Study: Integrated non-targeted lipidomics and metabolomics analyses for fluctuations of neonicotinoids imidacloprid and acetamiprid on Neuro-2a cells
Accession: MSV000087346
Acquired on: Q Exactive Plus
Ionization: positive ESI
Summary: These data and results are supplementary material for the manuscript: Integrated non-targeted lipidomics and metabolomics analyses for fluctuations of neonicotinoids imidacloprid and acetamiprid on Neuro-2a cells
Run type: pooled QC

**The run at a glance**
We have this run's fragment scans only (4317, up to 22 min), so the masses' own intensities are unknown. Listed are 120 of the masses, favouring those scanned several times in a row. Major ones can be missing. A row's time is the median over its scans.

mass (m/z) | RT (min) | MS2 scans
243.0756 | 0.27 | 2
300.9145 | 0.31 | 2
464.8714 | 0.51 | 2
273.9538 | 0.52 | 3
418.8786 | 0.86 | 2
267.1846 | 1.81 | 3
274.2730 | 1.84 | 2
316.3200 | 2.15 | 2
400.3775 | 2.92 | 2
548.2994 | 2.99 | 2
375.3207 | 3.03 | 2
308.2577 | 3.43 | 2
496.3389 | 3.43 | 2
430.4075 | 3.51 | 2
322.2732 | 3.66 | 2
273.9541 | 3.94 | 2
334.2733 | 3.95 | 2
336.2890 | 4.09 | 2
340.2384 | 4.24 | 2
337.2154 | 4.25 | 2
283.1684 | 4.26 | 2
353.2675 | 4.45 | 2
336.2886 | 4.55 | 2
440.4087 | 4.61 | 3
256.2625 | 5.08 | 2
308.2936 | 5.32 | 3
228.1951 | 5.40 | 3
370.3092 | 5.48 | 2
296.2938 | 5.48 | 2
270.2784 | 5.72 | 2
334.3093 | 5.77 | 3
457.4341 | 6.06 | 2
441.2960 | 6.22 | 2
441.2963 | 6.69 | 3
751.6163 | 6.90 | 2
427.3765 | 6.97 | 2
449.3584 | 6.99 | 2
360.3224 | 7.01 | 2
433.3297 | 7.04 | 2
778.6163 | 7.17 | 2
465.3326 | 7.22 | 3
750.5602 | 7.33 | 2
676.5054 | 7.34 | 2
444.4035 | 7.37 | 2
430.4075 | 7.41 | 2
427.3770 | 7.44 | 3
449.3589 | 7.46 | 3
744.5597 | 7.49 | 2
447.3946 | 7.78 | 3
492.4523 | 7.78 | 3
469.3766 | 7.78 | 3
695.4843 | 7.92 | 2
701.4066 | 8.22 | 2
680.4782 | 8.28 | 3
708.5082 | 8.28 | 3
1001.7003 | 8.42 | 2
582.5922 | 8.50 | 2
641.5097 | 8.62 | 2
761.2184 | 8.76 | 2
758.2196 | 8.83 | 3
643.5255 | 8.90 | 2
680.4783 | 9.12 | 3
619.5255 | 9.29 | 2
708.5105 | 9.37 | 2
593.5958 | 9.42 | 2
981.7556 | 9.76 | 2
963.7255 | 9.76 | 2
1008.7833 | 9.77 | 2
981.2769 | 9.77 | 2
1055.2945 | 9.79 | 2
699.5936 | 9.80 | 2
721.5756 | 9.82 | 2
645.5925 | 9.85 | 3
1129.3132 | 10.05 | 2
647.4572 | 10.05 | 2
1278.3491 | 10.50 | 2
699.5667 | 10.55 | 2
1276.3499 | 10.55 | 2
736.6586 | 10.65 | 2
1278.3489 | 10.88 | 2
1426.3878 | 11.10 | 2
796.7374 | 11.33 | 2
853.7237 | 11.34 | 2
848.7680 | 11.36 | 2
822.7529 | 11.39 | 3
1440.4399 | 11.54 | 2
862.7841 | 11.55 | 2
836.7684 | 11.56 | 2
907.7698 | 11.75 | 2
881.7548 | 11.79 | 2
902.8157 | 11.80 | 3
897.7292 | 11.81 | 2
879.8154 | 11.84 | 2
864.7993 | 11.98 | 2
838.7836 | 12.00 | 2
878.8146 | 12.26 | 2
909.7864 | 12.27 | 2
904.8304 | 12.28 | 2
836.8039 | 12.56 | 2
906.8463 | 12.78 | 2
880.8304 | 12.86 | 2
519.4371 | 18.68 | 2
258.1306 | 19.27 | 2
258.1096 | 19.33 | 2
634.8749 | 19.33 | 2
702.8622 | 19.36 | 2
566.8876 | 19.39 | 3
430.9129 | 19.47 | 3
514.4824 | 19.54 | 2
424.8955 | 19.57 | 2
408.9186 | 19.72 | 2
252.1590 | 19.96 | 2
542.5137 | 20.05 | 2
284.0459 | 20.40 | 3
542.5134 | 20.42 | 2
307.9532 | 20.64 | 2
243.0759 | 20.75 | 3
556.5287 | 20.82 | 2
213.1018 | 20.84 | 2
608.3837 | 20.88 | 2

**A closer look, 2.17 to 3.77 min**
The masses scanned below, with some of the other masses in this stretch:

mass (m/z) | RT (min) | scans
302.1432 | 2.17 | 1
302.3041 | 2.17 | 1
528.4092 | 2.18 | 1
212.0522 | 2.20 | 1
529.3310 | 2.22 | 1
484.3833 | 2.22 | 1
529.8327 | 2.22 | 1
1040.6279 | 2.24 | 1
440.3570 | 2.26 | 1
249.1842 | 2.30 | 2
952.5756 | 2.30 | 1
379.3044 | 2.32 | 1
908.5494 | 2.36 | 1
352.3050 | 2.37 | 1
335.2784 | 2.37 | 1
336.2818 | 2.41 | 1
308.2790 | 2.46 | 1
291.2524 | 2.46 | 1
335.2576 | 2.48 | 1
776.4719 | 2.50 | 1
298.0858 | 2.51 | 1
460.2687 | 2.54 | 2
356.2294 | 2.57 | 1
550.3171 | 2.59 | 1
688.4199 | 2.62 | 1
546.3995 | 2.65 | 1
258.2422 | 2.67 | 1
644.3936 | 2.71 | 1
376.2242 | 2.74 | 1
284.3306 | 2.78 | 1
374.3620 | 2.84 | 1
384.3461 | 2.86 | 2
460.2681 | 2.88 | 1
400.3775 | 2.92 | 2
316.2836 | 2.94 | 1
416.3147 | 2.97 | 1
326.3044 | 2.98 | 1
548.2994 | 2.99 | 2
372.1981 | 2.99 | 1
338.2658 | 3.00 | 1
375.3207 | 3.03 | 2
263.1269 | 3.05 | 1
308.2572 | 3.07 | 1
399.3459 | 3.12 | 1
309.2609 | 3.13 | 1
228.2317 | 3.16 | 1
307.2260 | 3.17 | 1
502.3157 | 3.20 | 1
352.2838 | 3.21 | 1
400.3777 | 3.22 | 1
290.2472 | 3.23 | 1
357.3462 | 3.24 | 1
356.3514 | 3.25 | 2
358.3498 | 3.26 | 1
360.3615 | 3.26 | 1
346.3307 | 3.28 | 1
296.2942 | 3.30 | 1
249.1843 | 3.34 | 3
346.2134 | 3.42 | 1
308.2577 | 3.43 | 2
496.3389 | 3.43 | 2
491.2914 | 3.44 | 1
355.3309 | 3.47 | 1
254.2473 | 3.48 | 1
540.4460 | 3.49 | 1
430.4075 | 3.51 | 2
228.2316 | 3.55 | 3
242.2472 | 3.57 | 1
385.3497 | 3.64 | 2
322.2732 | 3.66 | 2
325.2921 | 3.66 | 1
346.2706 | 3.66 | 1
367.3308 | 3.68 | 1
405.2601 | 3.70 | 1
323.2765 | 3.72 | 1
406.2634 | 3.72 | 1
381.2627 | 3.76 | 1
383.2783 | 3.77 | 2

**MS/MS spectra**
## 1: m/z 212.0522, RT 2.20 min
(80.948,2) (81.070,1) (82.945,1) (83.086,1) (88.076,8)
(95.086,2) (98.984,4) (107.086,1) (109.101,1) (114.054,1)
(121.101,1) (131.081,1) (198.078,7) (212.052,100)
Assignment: Small ions: 114.054 C5H8NO2+, 88.076 C4H10NO+. Formula: undetermined. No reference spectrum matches.

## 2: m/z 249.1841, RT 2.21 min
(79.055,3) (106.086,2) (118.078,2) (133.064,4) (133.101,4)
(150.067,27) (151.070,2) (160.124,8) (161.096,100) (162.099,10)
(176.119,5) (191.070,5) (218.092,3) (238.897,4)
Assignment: Ion C16H25O2+, likely [M+H]+ of C16H24O2; structure open.
Fragment ions:
  m/z 161.096 C11H13O+ (C5H12O lost)
  m/z 150.067 C9H10O2+•

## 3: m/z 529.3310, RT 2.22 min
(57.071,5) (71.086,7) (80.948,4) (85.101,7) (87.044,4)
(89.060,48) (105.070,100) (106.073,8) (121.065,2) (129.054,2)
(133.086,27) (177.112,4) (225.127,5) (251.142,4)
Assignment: Small ions: 133.086 C6H13O3+, 105.070 C8H9+, 89.060 C4H9O2+, 85.101 C6H13+, 71.086 C5H11+. Commonly read as 133.086 (polyethylene glycol unit), 89.060 (polyethylene glycol unit), though other structures fit. Tentative formulas, best first: C23H49N2O11+, score 0.12. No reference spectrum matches.

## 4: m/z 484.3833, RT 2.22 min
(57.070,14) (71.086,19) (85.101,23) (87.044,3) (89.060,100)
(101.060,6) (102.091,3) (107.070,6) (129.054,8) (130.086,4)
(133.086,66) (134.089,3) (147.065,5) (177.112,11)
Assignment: Tentatively CCCCCCCCCCOCCOCCOCCOCCOCCOCCOCCO or a related isomer (C24H50O8, [M+NH4]+). Class: Organooxygen compounds.
Fragment ions:
  m/z 177.112 C8H17O4+
  m/z 147.065 C6H11O4+
  m/z 133.086 C6H13O3+
  m/z 129.054 C6H9O3+
  m/z 107.070 C4H11O3+
  m/z 101.060 C5H9O2+
  m/z 89.060 C4H9O2+
  m/z 85.101 C6H13+
  m/z 71.086 C5H11+
  m/z 57.070 C4H9+

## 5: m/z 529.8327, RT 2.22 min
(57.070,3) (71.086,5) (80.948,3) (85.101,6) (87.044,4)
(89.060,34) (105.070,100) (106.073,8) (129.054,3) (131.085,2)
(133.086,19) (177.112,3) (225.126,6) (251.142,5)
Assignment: Small ions: 133.086 C6H13O3+, 105.070 C8H9+, 89.060 C4H9O2+, 85.101 C6H13+, 71.086 C5H11+. Commonly read as 133.086 (polyethylene glycol unit), 89.060 (polyethylene glycol unit), though other structures fit. Formula: undetermined. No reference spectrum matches.

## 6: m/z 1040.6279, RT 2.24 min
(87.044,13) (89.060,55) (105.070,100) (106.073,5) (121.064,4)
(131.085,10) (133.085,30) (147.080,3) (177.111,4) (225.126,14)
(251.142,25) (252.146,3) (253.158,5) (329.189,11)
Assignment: Small ions: 133.085 C6H13O3+, 131.085 C10H11+, 105.070 C8H9+, 89.060 C4H9O2+, 87.044 C4H7O2+. Commonly read as 133.085 (polyethylene glycol unit), 89.060 (polyethylene glycol unit), though other structures fit. Formula: undetermined. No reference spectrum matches.

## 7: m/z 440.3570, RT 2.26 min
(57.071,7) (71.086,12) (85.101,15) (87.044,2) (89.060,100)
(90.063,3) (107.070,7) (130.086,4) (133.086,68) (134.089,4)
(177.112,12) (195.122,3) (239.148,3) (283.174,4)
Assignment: Tentatively CCCCCCCCCCOCCOCCOCCOCCOCCOCCO or a related isomer (C22H46O7, [M+NH4]+). Class: Organooxygen compounds.
Fragment ions:
  m/z 283.174 C12H27O7+ (C10H23N lost)
  m/z 177.112 C8H17O4+
  m/z 133.086 C6H13O3+
  m/z 107.070 C4H11O3+
  m/z 89.060 C4H9O2+
  m/z 85.101 C6H13+
  m/z 71.086 C5H11+
  m/z 57.071 C4H9+

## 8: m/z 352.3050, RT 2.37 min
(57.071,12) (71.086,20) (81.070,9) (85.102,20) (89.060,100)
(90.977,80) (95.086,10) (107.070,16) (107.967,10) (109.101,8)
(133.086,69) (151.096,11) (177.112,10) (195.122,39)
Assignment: Ion C18H42NO5+, likely [M+NH4]+ of C18H38O5; structure open.
Possible structures for C18H38O5 [M+NH4]+ (probability):
  2-[2-[2-(2-decoxyethoxy)ethoxy]ethoxy]ethanol, CCCCCCCCCCOCCOCCOCCOCCO: 0.32
  2-[2-[2-(2-decan-2-yloxyethoxy)ethoxy]ethoxy]ethanol, CCCCCCCCC(C)OCCOCCOCCOCCO: 0.18
  not listed: 0.50
Fragment ions:
  m/z 195.122 C8H19O5+ (C10H23N lost)
  m/z 151.096 C6H15O4+
  m/z 109.101 C8H13+
  m/z 107.070 C4H11O3+
  m/z 95.086 C7H11+
  m/z 85.102 C6H13+
  m/z 81.070 C6H9+
  m/z 71.086 C5H11+
  m/z 57.071 C4H9+

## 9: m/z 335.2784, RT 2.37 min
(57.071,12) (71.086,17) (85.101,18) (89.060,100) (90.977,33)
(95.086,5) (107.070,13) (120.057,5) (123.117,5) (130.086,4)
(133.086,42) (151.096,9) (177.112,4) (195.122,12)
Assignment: Appears at about the same time as scan 8, and together they fit one molecule, C18H38O5, as [M+NH4]+ there and [M+H]+ here. Tentatively 2-[2-[2-(2-decoxyethoxy)ethoxy]ethoxy]ethanol, CCCCCCCCCCOCCOCCOCCOCCO or a related isomer (C18H38O5, [M+H]+). Class: Organooxygen compounds.
Fragment ions:
  m/z 195.122 C8H19O5+ (C10H20 lost)
  m/z 151.096 C6H15O4+ (C12H24O lost)
  m/z 107.070 C4H11O3+
  m/z 95.086 C7H11+
  m/z 85.101 C6H13+
  m/z 71.086 C5H11+
  m/z 57.071 C4H9+

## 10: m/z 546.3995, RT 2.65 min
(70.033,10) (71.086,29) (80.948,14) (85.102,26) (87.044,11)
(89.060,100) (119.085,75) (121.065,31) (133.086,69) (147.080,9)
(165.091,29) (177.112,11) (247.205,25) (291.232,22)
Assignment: Ion C29H56NO8+, likely [M+NH4]+ of C29H52O8; structure open.
Possible structures for C29H52O8 [M+NH4]+ (probability):
  CCCCCCCCCc1ccc(OCCOCCOCCOCCOCCOCCOCCO)cc1: 0.49
  CCCCCCC(C)(C)c1ccc(OCCOCCOCCOCCOCCOCCOCCO)cc1: 0.06
  CCC(C)CCC(CC)c1ccc(OCCOCCOCCOCCOCCOCCOCCO)cc1: 0.05
  CC(C)CCCCCCc1ccc(OCCOCCOCCOCCOCCOCCOCCO)cc1: 0.03
  not listed: 0.37
Fragment ions:
  m/z 291.232 C19H31O2+
  m/z 247.205 C17H27O+
  m/z 165.091 C10H13O2+
  m/z 147.080 C10H11O+
  m/z 121.065 C8H9O+
  m/z 119.085 C9H11+
  m/z 87.044 C4H7O2+
  m/z 85.102 C6H13+
  m/z 71.086 C5H11+

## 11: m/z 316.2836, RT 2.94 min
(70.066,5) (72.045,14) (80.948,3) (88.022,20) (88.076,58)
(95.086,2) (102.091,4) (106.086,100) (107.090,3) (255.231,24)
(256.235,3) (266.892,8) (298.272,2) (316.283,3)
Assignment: [M+H]+ of C18H37NO3; probably N,N-bis(2-hydroxyethyl)tetradecanamide, CCCCCCCCCCCCCC(=O)N(CCO)CCO or a near isomer. Class: Fatty Acyls.
Fragment ions:
  m/z 316.283 C18H38NO3+ (precursor)
  m/z 255.231 C16H31O2+ (C2H7NO lost)
  m/z 106.086 C4H12NO2+
  m/z 88.076 C4H10NO+
  m/z 72.045 C3H6NO+
  m/z 70.066 C4H8N+

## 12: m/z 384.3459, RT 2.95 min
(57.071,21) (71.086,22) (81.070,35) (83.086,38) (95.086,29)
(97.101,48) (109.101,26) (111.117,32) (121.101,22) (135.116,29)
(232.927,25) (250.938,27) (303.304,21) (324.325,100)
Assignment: The ion is C23H46NO3+.
Fragment ions:
  m/z 303.304 C22H39+
  m/z 135.116 C10H15+
  m/z 111.117 C8H15+
  m/z 109.101 C8H13+
  m/z 97.101 C7H13+
  m/z 95.086 C7H11+
  m/z 83.086 C6H11+
  m/z 81.070 C6H9+
  m/z 71.086 C5H11+
  m/z 57.071 C4H9+

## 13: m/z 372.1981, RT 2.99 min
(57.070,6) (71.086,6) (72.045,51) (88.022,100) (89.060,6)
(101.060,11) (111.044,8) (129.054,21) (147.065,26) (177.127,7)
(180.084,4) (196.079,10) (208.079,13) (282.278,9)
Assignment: Ion C22H30NO2S+, likely [M+H]+ of C22H29NO2S; structure open.
Fragment ions:
  m/z 208.079 C11H14NOS+ (C11H16O lost)
  m/z 196.079 C10H14NOS+ (C12H16O lost)
  m/z 177.127 C12H17O+ (C10H13NOS lost)
  m/z 111.044 C6H7O2+
  m/z 101.060 C5H9O2+
  m/z 88.022 C3H6NS+
  m/z 72.045 C3H6NO+
  m/z 71.086 C5H11+
  m/z 57.070 C4H9+

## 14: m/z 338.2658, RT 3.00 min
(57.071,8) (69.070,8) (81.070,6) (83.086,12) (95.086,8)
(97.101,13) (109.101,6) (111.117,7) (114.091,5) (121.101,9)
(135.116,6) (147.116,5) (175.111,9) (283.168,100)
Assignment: Appears at about the same time as scan 11, and together they fit one molecule, C18H37NO3, as [M+H]+ there and [M+Na]+ here. The ion is then C18H37NNaO3+.

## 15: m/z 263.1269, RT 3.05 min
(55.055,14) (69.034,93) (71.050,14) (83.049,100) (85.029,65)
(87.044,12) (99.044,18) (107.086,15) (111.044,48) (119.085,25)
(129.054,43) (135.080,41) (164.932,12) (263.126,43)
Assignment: The ion is C15H19O4+.
Fragment ions:
  m/z 263.126 C15H19O4+ (precursor)
  m/z 135.080 C9H11O+ (C6H8O3 lost)
  m/z 129.054 C6H9O3+ (C9H10O lost)
  m/z 119.085 C9H11+ (C6H8O4 lost)
  m/z 111.044 C6H7O2+ (C9H12O2 lost)
  m/z 107.086 C8H11+ (C7H8O4 lost)
  m/z 99.044 C5H7O2+ (C10H12O2 lost)
  m/z 87.044 C4H7O2+ (C11H12O2 lost)
  m/z 85.029 C4H5O2+ (C11H14O2 lost)
  m/z 83.049 C5H7O+ (C10H12O3 lost)
  m/z 71.050 C4H7O+ (C11H12O3 lost)
  m/z 69.034 C4H5O+ (C11H14O3 lost)
  m/z 55.055 C4H7+

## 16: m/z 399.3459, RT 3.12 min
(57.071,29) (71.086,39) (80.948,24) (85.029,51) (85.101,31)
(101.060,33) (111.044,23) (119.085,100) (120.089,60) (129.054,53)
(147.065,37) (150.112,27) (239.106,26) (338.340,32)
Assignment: Best ion formula, uncertain: C24H47O4+. Class: Fatty Acyls.
Fragment ions:
  m/z 147.065 C6H11O4+
  m/z 129.054 C6H9O3+
  m/z 119.085 C9H11+
  m/z 111.044 C6H7O2+
  m/z 101.060 C5H9O2+
  m/z 85.101 C6H13+
  m/z 85.029 C4H5O2+
  m/z 71.086 C5H11+
  m/z 57.071 C4H9+

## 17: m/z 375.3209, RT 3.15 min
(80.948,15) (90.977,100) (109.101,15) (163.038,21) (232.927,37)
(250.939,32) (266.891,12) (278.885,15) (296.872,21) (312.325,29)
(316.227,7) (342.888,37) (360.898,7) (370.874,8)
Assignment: Small ions: 109.101 C8H13+. Formula: undetermined. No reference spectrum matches.

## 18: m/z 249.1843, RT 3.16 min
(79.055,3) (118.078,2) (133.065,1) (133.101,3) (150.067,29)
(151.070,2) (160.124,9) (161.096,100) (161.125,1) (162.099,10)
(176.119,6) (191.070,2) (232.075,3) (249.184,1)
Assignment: Ion C16H25O2+, likely [M+H]+ of C16H24O2; structure open.
Fragment ions:
  m/z 249.184 C16H25O2+ (precursor)
  m/z 161.096 C11H13O+ (C5H12O lost)
  m/z 150.067 C9H10O2+•

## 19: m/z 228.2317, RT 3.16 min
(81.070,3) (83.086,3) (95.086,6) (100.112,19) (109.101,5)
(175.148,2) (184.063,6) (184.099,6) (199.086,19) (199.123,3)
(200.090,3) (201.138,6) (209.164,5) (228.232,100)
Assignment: Best ion formula, uncertain: C14H30NO+. The call may need more than this one scan.

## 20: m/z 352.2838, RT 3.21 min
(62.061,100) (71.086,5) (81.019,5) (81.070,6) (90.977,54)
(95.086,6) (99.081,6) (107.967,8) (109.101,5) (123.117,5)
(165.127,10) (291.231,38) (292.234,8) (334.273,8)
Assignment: Ion C21H38NO3+, likely [M+H]+ of C21H37NO3; structure open.
Fragment ions:
  m/z 334.273 C21H36NO2+ (H2O lost)
  m/z 291.231 C19H31O2+ (C2H7NO lost)
  m/z 165.127 C11H17O+ (C10H21NO2 lost)
  m/z 109.101 C8H13+
  m/z 99.081 C6H11O+
  m/z 95.086 C7H11+
  m/z 81.070 C6H9+
  m/z 71.086 C5H11+
  m/z 62.061 C2H8NO+

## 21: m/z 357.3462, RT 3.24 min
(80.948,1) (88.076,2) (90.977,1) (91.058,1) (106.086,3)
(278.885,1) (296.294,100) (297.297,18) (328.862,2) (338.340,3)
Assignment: Ion C21H45N2O2+, likely [M+H]+ of C21H44N2O2; structure open.
Possible structures for C21H44N2O2 [M+H]+ (probability):
  3-(hexadecanoylamino)-N,N-dimethylpropan-1-amine oxide, CCCCCCCCCCCCCCCC(=O)NCCC[N+](C)(C)[O-]: 0.48
  not listed: 0.52
Fragment ions:
  m/z 296.294 C19H38NO+ (C2H7NO lost)

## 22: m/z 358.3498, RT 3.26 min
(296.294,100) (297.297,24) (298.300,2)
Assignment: Best ion formula, uncertain: C21H45N2O2+. What was isolated is the M+1 isotope of that ion.

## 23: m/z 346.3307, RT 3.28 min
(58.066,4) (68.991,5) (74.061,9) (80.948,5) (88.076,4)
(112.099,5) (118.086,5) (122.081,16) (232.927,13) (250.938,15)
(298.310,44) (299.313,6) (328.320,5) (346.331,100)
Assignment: The ion is C20H44NO3+.
Fragment ions:
  m/z 346.331 C20H44NO3+ (precursor)
  m/z 328.320 C20H42NO2+ (H2O lost)
  m/z 298.310 C19H40NO+ (CH4O2 lost)
  m/z 122.081 C4H12NO3+
  m/z 118.086 C5H12NO2+
  m/z 88.076 C4H10NO+
  m/z 74.061 C3H8NO+
  m/z 58.066 C3H8N+

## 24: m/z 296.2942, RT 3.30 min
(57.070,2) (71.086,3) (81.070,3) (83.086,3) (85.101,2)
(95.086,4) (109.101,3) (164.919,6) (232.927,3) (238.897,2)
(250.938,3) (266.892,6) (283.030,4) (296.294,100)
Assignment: The ion is C19H38NO+.

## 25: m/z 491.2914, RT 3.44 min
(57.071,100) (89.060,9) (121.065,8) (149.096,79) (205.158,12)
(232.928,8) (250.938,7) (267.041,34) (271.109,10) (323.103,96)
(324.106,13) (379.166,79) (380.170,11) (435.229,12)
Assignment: Ion C28H44O5P+, likely [M+H]+ of C28H43O5P; structure open.
Fragment ions:
  m/z 435.229 C24H36O5P+ (C4H8 lost)
  m/z 379.166 C20H28O5P+ (C8H16 lost)
  m/z 323.103 C16H20O5P+ (C12H24 lost)
  m/z 271.109 C13H20O4P+
  m/z 267.041 C12H12O5P+
  m/z 205.158 C14H21O+
  m/z 149.096 C10H13O+
  m/z 121.065 C8H9O+
  m/z 57.071 C4H9+

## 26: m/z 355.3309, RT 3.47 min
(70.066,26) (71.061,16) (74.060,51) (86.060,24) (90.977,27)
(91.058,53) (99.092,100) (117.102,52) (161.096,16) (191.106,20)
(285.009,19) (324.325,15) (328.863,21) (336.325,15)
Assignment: Small ions: 117.102 C5H13N2O+, 99.092 C5H11N2+, 86.060 C4H8NO+, 74.060 C3H8NO+, 71.061 C3H7N2+, 70.066 C4H8N+. Commonly read as 70.066 (proline immonium), though other structures fit. Formula: undetermined. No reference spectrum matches.

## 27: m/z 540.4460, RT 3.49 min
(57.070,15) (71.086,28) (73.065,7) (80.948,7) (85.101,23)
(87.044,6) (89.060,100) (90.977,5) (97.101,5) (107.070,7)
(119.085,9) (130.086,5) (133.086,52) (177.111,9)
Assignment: Ion C28H62NO8+, likely [M+NH4]+ of C28H58O8; structure open. Class: Organooxygen compounds.
Possible structures for C28H58O8 [M+NH4]+ (probability):
  CCCCCCCCCCCCCCOCCOCCOCCOCCOCCOCCOCCO: 0.57
  not listed: 0.43
Fragment ions:
  m/z 119.085 C9H11+
  m/z 107.070 C4H11O3+
  m/z 97.101 C7H13+
  m/z 87.044 C4H7O2+
  m/z 85.101 C6H13+
  m/z 73.065 C4H9O+
  m/z 71.086 C5H11+
  m/z 57.070 C4H9+

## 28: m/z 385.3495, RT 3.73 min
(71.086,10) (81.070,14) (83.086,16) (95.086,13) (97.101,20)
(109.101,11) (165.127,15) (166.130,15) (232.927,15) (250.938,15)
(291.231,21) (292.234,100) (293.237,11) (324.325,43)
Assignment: Best ion formula, uncertain: C23H46NO3+. What was isolated is the M+1 isotope of that ion.

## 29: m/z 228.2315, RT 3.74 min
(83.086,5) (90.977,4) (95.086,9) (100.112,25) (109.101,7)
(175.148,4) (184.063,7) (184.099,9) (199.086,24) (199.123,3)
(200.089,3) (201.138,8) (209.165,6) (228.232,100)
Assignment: Best ion formula, uncertain: C14H30NO+. The call may need more than this one scan.

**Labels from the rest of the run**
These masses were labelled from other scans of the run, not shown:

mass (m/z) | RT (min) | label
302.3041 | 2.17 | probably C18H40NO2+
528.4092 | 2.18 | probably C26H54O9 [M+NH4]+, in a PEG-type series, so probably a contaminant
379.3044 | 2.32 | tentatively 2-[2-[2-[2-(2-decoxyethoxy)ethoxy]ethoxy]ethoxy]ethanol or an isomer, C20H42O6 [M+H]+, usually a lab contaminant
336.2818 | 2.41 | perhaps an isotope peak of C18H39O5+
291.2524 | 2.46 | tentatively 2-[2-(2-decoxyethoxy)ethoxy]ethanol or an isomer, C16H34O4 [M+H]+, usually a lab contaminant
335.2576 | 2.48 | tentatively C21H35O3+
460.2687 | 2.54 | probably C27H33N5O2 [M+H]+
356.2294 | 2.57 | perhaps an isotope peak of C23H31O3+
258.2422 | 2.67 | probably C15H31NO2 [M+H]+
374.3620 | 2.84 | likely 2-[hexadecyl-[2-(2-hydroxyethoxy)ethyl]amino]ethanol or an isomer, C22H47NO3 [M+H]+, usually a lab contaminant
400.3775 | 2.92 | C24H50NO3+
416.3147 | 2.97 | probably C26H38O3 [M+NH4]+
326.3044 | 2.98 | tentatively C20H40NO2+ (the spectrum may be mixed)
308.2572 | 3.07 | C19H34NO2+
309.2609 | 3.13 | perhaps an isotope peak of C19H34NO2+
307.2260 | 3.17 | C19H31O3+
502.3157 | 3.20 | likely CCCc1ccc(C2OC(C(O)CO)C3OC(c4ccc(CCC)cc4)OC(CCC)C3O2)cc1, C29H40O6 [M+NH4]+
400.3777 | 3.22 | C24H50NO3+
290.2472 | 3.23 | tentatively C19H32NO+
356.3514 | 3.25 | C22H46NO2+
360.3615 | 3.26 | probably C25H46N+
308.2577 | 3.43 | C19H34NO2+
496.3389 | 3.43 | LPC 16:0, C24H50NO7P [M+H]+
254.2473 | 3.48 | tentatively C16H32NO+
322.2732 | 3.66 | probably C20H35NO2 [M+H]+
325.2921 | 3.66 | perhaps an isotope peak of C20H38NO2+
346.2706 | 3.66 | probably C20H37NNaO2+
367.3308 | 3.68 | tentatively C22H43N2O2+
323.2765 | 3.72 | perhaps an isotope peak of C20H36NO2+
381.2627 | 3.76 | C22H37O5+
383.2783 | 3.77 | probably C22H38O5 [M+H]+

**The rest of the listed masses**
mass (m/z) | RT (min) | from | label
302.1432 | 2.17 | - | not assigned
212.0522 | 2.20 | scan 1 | not assigned
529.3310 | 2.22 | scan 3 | not assigned
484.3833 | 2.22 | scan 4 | tentatively CCCCCCCCCCOCCOCCOCCOCCOCCOCCOCCO or an isomer, C24H50O8 [M+NH4]+, usually a lab contaminant
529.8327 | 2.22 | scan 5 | not assigned
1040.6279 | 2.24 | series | likely a PEG-type polymer or detergent, one of a series with steps of C2H4O
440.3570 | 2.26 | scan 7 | tentatively CCCCCCCCCCOCCOCCOCCOCCOCCOCCO or an isomer, C22H46O7 [M+NH4]+, usually a lab contaminant
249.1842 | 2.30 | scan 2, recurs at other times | probably C16H24O2 [M+H]+ (perhaps background, or a peak's tail)
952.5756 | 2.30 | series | likely a PEG-type polymer or detergent, one of a series with steps of C2H4O
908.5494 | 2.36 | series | likely a PEG-type polymer or detergent, one of a series with steps of C2H4O
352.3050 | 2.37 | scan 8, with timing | probably [M+NH4]+ of the molecule that gives 335.2784 (C18H38O5), usually a lab contaminant
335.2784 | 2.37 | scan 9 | tentatively 2-[2-[2-(2-decoxyethoxy)ethoxy]ethoxy]ethanol or an isomer, C18H38O5 [M+H]+, usually a lab contaminant
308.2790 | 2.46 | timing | probably [M+NH4]+ of the molecule that gives 291.2524 (tentatively 2-[2-(2-decoxyethoxy)ethoxy]ethanol or an isomer), usually a lab contaminant
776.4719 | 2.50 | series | likely a PEG-type polymer or detergent, one of a series with steps of C2H4O
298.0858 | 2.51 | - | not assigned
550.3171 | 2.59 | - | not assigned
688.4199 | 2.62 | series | likely a PEG-type polymer or detergent, one of a series with steps of C2H4O
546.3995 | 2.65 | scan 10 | probably C29H52O8 [M+NH4]+
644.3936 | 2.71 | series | likely a PEG-type polymer or detergent, one of a series with steps of C2H4O
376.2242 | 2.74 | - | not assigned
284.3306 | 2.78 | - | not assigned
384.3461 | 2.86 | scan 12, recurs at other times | C23H46NO3+ (perhaps background, or a peak's tail)
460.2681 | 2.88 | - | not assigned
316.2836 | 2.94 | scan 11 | likely N,N-bis(2-hydroxyethyl)tetradecanamide or an isomer, C18H37NO3 [M+H]+, usually a lab contaminant
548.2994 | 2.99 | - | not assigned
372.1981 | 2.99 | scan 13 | probably C22H29NO2S [M+H]+
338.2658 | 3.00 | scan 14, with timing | probably [M+Na]+ of the molecule that gives 316.2836 (likely N,N-bis(2-hydroxyethyl)tetradecanamide or an isomer), usually a lab contaminant
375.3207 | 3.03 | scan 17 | not assigned
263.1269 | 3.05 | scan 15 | C15H19O4+
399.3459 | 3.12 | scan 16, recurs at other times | tentatively C24H47O4+ (perhaps background, or a peak's tail)
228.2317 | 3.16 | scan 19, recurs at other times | tentatively C14H30NO+ (perhaps background, or a peak's tail)
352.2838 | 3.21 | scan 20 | probably C21H37NO3 [M+H]+
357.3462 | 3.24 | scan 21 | probably C21H44N2O2 [M+H]+
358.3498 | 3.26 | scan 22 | perhaps an isotope peak of C21H45N2O2+
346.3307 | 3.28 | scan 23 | C20H44NO3+
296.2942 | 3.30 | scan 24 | probably C19H38NO+
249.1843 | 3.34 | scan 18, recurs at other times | probably C16H24O2 [M+H]+ (perhaps background, or a peak's tail)
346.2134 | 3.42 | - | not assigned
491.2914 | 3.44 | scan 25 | probably C28H43O5P [M+H]+
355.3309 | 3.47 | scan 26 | not assigned
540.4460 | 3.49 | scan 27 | probably C28H58O8 [M+NH4]+
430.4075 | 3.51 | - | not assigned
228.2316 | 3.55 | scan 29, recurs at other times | tentatively C14H30NO+ (perhaps background, or a peak's tail)
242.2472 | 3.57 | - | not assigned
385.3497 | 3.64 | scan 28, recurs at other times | perhaps an isotope peak of C23H46NO3+ (perhaps background, or a peak's tail)
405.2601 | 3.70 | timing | probably [M+Na]+ of the molecule that gives 383.2783 (C22H38O5)
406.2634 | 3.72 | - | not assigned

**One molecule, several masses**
- At 2.37 min, 2 masses probably come from one molecule, tentatively 2-[2-[2-(2-decoxyethoxy)ethoxy]ethoxy]ethanol or an isomer (C18H38O5), usually a lab contaminant: 335.2784 [M+H]+ and 352.3050 [M+NH4]+.
- At 2.46 min, 2 masses probably come from one molecule, tentatively 2-[2-(2-decoxyethoxy)ethoxy]ethanol or an isomer (C16H34O4), usually a lab contaminant: 291.2524 [M+H]+ and 308.2790 [M+NH4]+.
- At 2.94 min, 2 masses probably come from one molecule, likely N,N-bis(2-hydroxyethyl)tetradecanamide or an isomer (C18H37NO3), usually a lab contaminant: 316.2836 [M+H]+ and 338.2658 [M+Na]+.
- At 3.77 min, 2 masses probably come from one molecule, C22H38O5: 383.2783 [M+H]+ and 405.2601 [M+Na]+.